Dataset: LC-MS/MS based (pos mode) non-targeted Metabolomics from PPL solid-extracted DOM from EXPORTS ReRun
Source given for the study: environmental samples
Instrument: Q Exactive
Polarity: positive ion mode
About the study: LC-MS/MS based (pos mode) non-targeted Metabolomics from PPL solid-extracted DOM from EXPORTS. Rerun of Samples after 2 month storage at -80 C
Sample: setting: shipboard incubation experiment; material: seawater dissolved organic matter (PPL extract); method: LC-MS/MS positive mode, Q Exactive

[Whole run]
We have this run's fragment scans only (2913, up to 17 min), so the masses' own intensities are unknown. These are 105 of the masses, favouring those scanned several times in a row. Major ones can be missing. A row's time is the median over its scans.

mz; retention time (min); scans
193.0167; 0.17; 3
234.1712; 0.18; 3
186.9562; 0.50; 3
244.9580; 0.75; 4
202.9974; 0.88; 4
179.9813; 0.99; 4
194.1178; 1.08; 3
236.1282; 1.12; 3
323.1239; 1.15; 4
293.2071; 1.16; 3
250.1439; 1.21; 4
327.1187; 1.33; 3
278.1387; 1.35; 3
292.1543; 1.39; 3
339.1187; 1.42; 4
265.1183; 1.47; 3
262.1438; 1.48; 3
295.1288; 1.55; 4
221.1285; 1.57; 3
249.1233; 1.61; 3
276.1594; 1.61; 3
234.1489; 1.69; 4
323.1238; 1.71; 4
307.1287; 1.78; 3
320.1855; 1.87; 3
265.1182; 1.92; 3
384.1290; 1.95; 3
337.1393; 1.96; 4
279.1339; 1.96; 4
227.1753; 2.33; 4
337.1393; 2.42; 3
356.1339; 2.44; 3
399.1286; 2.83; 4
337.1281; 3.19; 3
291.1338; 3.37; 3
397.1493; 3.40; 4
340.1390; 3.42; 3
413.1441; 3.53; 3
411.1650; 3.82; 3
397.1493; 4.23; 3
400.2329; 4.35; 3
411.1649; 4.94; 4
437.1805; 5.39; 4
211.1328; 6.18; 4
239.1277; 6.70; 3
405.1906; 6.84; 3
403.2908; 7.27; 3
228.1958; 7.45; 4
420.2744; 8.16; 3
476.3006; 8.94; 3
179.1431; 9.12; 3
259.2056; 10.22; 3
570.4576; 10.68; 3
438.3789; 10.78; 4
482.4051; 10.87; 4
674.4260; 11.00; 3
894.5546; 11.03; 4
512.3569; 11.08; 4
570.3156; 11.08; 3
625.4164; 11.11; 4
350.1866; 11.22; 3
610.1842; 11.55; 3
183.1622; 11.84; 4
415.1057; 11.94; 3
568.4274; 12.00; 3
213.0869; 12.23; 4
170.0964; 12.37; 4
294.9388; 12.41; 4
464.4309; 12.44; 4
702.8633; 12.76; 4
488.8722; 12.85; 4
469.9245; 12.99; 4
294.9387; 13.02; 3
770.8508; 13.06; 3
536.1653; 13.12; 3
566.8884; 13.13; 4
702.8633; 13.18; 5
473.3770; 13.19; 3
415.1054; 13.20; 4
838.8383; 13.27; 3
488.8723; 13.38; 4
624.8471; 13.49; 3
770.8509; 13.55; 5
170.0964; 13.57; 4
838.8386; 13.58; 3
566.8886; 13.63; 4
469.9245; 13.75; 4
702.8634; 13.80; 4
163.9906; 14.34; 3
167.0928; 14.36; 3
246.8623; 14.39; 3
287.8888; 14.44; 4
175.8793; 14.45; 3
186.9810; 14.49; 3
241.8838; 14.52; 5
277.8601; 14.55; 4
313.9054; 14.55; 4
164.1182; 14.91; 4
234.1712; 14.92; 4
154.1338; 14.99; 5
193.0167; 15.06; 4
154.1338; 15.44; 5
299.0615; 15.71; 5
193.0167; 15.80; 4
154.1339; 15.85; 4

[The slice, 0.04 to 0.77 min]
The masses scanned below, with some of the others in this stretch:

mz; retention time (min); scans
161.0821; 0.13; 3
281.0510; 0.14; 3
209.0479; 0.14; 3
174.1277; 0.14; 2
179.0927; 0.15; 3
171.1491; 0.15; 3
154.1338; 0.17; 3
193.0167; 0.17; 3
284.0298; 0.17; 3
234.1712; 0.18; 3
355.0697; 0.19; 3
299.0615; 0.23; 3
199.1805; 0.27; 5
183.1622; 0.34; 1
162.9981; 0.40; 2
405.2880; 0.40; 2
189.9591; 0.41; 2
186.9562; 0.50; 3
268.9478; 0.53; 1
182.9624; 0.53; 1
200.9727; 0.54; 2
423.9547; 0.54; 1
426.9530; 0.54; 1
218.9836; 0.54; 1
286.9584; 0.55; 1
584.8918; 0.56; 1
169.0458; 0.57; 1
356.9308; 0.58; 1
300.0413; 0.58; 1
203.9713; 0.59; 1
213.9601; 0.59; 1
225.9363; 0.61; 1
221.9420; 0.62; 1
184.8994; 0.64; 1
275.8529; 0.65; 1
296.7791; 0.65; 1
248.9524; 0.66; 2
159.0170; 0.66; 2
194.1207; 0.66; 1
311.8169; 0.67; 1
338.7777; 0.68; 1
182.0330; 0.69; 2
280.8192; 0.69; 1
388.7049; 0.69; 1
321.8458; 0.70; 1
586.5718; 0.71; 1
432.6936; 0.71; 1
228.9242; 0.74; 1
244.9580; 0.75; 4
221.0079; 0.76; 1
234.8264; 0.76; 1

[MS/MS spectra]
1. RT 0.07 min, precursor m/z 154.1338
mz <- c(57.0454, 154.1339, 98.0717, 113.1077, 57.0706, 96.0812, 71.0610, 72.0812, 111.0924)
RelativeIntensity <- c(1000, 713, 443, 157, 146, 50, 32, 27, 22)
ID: Likely formula C8H15N3 ([M+H]+, ion C8H16N3+).
Assigned peaks:
57.0454 C2H5N2+ loss of C6H11N
57.0706 C4H9+ loss of C4H7N3
96.0812 C6H10N+ loss of C2H6N2
98.0717 C4H8N3+ loss of C4H8
113.1077 C6H13N2+ loss of C2H3N
154.1339 C8H16N3+ (precursor)

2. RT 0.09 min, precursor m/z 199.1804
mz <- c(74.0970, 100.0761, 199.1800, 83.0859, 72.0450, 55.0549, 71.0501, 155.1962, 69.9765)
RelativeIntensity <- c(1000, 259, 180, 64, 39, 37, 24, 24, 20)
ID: Likely formula C11H22N2O ([M+H]+, ion C11H23N2O+). Likely class: Organic carbonic acids and derivatives.
Candidates for C11H22N2O [M+H]+, with the chance of each:
3-cyclohexyl-1,1-diethylurea, CCN(CC)C(=O)NC1CCCCC1, p=0.20
something else, p=0.80
Assigned peaks:
74.0970 C4H12N+
83.0859 C6H11+
100.0761 C5H10NO+ loss of C6H13N
199.1800 C11H23N2O+ (precursor)

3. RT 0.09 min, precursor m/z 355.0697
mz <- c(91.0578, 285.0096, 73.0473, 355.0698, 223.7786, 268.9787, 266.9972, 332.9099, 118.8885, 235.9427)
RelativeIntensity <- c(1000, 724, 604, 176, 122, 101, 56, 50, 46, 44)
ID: Reads as siloxane background ion.

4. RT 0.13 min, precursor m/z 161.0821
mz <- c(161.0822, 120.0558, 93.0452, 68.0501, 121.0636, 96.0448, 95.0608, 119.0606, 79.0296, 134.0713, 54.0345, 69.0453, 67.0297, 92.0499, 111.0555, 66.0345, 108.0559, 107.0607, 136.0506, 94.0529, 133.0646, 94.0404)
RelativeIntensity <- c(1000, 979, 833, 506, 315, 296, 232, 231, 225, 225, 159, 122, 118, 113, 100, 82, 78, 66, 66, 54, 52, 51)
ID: Ion formula C8H9N4+; adduct and structure open.
Assigned peaks:
54.0345 C3H4N+
66.0345 C4H4N+ loss of C4H5N3
67.0297 C3H3N2+ loss of C5H6N2
68.0501 C4H6N+ loss of C4H3N3
69.0453 C3H5N2+ loss of C5H4N2
79.0296 C4H3N2+ loss of C4H6N2
92.0499 C6H6N+ loss of C2H3N3
93.0452 C5H5N2+ loss of C3H4N2
94.0404 C4H4N3+ loss of C4H5N
95.0608 C5H7N2+ loss of C3H2N2
107.0607 C6H7N2+ loss of C2H2N2
108.0559 C5H6N3+ loss of C3H3N
119.0606 C7H7N2+ loss of CH2N2
120.0558 C6H6N3+ loss of C2H3N
121.0636 C6H7N3+•
134.0713 C7H8N3+ loss of HCN
161.0822 C8H9N4+ (precursor)

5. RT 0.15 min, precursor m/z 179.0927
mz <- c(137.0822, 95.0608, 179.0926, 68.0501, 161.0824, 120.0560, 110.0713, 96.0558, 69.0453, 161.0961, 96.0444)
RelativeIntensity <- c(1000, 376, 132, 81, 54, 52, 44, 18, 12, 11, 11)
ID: Ion formula C8H11N4O+; adduct and structure open.
Assigned peaks:
68.0501 C4H6N+
95.0608 C5H7N2+ loss of C3H4N2O
110.0713 C5H8N3+ loss of C3H3NO
120.0560 C6H6N3+ loss of C2H5NO
137.0822 C6H9N4+ loss of C2H2O
161.0824 C8H9N4+ loss of H2O
179.0926 C8H11N4O+ (precursor)

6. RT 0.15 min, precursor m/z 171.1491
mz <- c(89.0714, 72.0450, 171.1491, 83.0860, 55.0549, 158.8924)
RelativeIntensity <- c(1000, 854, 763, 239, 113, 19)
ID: Likely formula C9H18N2O ([M+H]+, ion C9H19N2O+).
Candidates for C9H18N2O [M+H]+, with the chance of each:
3-Cyclohexyl-1,1-dimethylurea, CN(C)C(=O)NC1CCCCC1, p=0.14
something else, p=0.86
Assigned peaks:
55.0549 C4H7+
72.0450 C3H6NO+ loss of C6H13N
83.0860 C6H11+ loss of C3H8N2O
89.0714 C3H9N2O+ loss of C6H10
171.1491 C9H19N2O+ (precursor)

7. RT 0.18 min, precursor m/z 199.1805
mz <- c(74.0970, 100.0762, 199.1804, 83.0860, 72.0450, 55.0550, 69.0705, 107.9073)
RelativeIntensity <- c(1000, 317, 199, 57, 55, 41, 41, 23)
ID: Likely formula C11H22N2O ([M+H]+, ion C11H23N2O+). Likely class: Organic carbonic acids and derivatives.
Candidates for C11H22N2O [M+H]+, with the chance of each:
3-cyclohexyl-1,1-diethylurea, CCN(CC)C(=O)NC1CCCCC1, p=0.20
something else, p=0.80
Assigned peaks:
55.0550 C4H7+
69.0705 C5H9+
72.0450 C3H6NO+
74.0970 C4H12N+
83.0860 C6H11+
100.0762 C5H10NO+ loss of C6H13N
199.1804 C11H23N2O+ (precursor)

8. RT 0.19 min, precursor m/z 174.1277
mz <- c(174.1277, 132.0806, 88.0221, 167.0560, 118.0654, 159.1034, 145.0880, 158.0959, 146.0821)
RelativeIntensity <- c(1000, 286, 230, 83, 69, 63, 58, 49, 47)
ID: Ion formula C12H16N+; adduct and structure open. A better scan would help confirm this.
Candidates for C12H15N [M+H]+, with the chance of each:
2,2,4-Trimethyl-1,2-dihydroquinoline, CC1=CC(C)(C)Nc2ccccc21, p=0.34
something else, p=0.66
Assigned peaks:
118.0654 C8H8N+ loss of C4H8
132.0806 C9H10N+ loss of C3H6
145.0880 C10H11N+•
158.0959 C11H12N+ loss of CH4
174.1277 C12H16N+ (precursor)

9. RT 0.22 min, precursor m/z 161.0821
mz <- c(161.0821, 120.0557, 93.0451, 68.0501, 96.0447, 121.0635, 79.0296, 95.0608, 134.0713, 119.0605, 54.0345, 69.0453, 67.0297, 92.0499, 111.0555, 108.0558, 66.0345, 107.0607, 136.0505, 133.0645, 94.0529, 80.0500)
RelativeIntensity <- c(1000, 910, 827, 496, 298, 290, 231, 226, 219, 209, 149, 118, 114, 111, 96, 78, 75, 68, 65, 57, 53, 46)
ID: Ion formula C8H9N4+; adduct and structure open.
Assigned peaks:
54.0345 C3H4N+
66.0345 C4H4N+ loss of C4H5N3
67.0297 C3H3N2+ loss of C5H6N2
68.0501 C4H6N+ loss of C4H3N3
69.0453 C3H5N2+ loss of C5H4N2
79.0296 C4H3N2+ loss of C4H6N2
80.0500 C5H6N+ loss of C3H3N3
92.0499 C6H6N+ loss of C2H3N3
93.0451 C5H5N2+ loss of C3H4N2
95.0608 C5H7N2+ loss of C3H2N2
107.0607 C6H7N2+ loss of C2H2N2
108.0558 C5H6N3+ loss of C3H3N
119.0605 C7H7N2+ loss of CH2N2
120.0557 C6H6N3+ loss of C2H3N
121.0635 C6H7N3+•
134.0713 C7H8N3+ loss of HCN
161.0821 C8H9N4+ (precursor)

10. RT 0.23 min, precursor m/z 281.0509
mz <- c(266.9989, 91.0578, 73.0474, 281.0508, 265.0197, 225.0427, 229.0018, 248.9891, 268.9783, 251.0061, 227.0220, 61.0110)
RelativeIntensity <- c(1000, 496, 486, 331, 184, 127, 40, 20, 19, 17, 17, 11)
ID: Reads as siloxane background ion.

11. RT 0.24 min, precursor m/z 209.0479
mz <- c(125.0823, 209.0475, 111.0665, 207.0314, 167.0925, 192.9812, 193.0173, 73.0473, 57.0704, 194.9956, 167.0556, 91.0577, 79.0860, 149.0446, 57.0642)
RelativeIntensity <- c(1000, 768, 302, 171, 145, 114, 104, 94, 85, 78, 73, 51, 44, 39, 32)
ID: Reads as siloxane background ion. A better scan would help confirm this.

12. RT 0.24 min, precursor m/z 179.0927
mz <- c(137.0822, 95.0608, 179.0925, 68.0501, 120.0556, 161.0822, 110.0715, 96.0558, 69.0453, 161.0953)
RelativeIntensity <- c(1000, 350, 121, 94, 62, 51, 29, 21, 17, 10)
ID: Ion formula C8H11N4O+; adduct and structure open.
Assigned peaks:
68.0501 C4H6N+
95.0608 C5H7N2+ loss of C3H4N2O
120.0556 C6H6N3+ loss of C2H5NO
137.0822 C6H9N4+ loss of C2H2O
161.0822 C8H9N4+ loss of H2O
179.0925 C8H11N4O+ (precursor)

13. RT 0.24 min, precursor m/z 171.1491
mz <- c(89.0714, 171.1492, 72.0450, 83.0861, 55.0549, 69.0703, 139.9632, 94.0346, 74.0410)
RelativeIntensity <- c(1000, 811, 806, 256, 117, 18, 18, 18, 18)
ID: Likely formula C9H18N2O ([M+H]+, ion C9H19N2O+).
Candidates for C9H18N2O [M+H]+, with the chance of each:
3-Cyclohexyl-1,1-dimethylurea, CN(C)C(=O)NC1CCCCC1, p=0.14
something else, p=0.86
Assigned peaks:
55.0549 C4H7+
72.0450 C3H6NO+ loss of C6H13N
83.0861 C6H11+ loss of C3H8N2O
89.0714 C3H9N2O+ loss of C6H10
171.1492 C9H19N2O+ (precursor)

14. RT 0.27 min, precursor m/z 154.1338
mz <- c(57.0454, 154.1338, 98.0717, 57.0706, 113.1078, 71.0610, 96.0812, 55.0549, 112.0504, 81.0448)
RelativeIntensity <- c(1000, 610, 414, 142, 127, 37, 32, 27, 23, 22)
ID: Likely formula C8H15N3 ([M+H]+, ion C8H16N3+).
Assigned peaks:
57.0454 C2H5N2+ loss of C6H11N
57.0706 C4H9+ loss of C4H7N3
98.0717 C4H8N3+ loss of C4H8
113.1078 C6H13N2+ loss of C2H3N
154.1338 C8H16N3+ (precursor)

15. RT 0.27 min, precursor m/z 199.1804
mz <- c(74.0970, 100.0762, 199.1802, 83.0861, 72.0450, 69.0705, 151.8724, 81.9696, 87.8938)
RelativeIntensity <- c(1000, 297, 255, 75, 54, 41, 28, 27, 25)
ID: Likely formula C11H22N2O ([M+H]+, ion C11H23N2O+). Likely class: Organic carbonic acids and derivatives.
Candidates for C11H22N2O [M+H]+, with the chance of each:
3-cyclohexyl-1,1-diethylurea, CCN(CC)C(=O)NC1CCCCC1, p=0.20
something else, p=0.80
Assigned peaks:
69.0705 C5H9+
72.0450 C3H6NO+
74.0970 C4H12N+
83.0861 C6H11+
100.0762 C5H10NO+ loss of C6H13N
199.1802 C11H23N2O+ (precursor)

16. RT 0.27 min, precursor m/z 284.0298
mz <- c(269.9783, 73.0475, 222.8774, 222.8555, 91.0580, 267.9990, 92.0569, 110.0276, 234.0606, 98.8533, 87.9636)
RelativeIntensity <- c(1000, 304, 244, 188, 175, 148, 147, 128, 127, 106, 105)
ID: Reads as inorganic or metal-containing ion. A better scan would help confirm this.

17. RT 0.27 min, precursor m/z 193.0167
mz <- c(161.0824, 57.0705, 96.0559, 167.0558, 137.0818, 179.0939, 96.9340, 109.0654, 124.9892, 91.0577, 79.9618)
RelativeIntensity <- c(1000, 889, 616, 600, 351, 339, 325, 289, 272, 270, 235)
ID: Reads as siloxane background ion. A better scan would help confirm this.

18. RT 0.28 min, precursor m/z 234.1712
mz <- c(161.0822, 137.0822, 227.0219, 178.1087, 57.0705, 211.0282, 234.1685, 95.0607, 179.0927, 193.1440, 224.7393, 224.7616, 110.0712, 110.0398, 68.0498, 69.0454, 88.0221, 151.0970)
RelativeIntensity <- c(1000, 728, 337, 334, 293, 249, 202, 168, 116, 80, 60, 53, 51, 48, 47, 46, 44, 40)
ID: Likely formula C12H19N5 ([M+H]+, ion C12H20N5+).
Assigned peaks:
57.0705 C4H9+
68.0498 C4H6N+
69.0454 C3H5N2+
95.0607 C5H7N2+
110.0712 C5H8N3+
137.0822 C6H9N4+ loss of C6H11N
161.0822 C8H9N4+ loss of C4H11N
178.1087 C8H12N5+ loss of C4H8

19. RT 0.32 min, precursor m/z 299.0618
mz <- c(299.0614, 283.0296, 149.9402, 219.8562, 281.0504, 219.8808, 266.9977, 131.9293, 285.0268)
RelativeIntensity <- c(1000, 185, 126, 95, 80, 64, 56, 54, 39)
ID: Reads as inorganic or metal-containing ion. A better scan would help confirm this.

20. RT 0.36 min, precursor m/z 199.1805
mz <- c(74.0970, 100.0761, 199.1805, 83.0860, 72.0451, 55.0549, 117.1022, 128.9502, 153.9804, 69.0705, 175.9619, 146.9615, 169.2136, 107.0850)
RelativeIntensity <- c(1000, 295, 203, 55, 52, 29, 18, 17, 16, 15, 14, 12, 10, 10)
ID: Likely formula C11H22N2O ([M+H]+, ion C11H23N2O+). Likely class: Organic carbonic acids and derivatives.
Candidates for C11H22N2O [M+H]+, with the chance of each:
3-cyclohexyl-1,1-diethylurea, CCN(CC)C(=O)NC1CCCCC1, p=0.20
something else, p=0.80
Assigned peaks:
72.0451 C3H6NO+
74.0970 C4H12N+
83.0860 C6H11+
100.0761 C5H10NO+ loss of C6H13N
199.1805 C11H23N2O+ (precursor)

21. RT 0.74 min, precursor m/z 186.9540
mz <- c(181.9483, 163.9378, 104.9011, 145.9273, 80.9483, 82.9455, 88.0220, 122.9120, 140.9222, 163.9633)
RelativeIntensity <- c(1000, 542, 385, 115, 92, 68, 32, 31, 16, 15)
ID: Reads as inorganic or metal-containing ion.

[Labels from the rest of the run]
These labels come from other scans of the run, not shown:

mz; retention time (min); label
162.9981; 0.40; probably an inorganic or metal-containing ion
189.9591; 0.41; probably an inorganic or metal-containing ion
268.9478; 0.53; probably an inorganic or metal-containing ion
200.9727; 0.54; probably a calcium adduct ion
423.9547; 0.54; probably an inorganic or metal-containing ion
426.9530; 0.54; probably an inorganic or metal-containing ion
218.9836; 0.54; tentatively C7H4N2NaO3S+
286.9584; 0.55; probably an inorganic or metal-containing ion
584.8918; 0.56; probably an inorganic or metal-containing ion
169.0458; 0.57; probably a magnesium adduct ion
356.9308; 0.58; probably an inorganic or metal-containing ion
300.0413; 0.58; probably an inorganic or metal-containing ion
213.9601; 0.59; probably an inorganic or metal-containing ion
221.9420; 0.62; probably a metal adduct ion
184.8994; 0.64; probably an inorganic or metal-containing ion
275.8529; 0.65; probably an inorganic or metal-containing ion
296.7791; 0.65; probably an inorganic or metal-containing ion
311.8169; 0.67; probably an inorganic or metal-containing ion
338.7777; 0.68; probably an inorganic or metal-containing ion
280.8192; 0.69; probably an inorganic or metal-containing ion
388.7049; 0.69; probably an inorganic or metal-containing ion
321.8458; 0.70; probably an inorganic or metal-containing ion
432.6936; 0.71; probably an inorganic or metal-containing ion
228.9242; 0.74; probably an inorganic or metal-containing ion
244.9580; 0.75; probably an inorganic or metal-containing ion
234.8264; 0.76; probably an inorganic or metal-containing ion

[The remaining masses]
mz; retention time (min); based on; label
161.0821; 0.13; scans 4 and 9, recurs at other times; C8H9N4+ (perhaps background, or a peak's tail)
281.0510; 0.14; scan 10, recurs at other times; probably a siloxane background ion (perhaps background, or a peak's tail)
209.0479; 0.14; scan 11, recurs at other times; probably a siloxane background ion (perhaps background, or a peak's tail)
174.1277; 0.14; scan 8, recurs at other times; probably C12H16N+ (perhaps background, or a peak's tail)
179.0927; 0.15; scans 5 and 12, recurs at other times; C8H11N4O+ (perhaps background, or a peak's tail)
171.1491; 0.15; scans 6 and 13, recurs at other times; probably C9H18N2O [M+H]+ (perhaps background, or a peak's tail)
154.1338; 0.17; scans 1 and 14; probably C8H15N3 [M+H]+
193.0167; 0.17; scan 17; probably a siloxane background ion
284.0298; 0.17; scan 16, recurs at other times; probably an inorganic or metal-containing ion (perhaps background, or a peak's tail)
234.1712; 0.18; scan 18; probably C12H19N5 [M+H]+
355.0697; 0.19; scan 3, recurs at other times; probably a siloxane background ion (perhaps background, or a peak's tail)
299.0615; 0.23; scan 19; probably an inorganic or metal-containing ion
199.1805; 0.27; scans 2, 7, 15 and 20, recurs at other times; probably C11H22N2O [M+H]+ (perhaps background, or a peak's tail)
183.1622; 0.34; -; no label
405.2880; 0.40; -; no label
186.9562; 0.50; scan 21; probably an inorganic or metal-containing ion
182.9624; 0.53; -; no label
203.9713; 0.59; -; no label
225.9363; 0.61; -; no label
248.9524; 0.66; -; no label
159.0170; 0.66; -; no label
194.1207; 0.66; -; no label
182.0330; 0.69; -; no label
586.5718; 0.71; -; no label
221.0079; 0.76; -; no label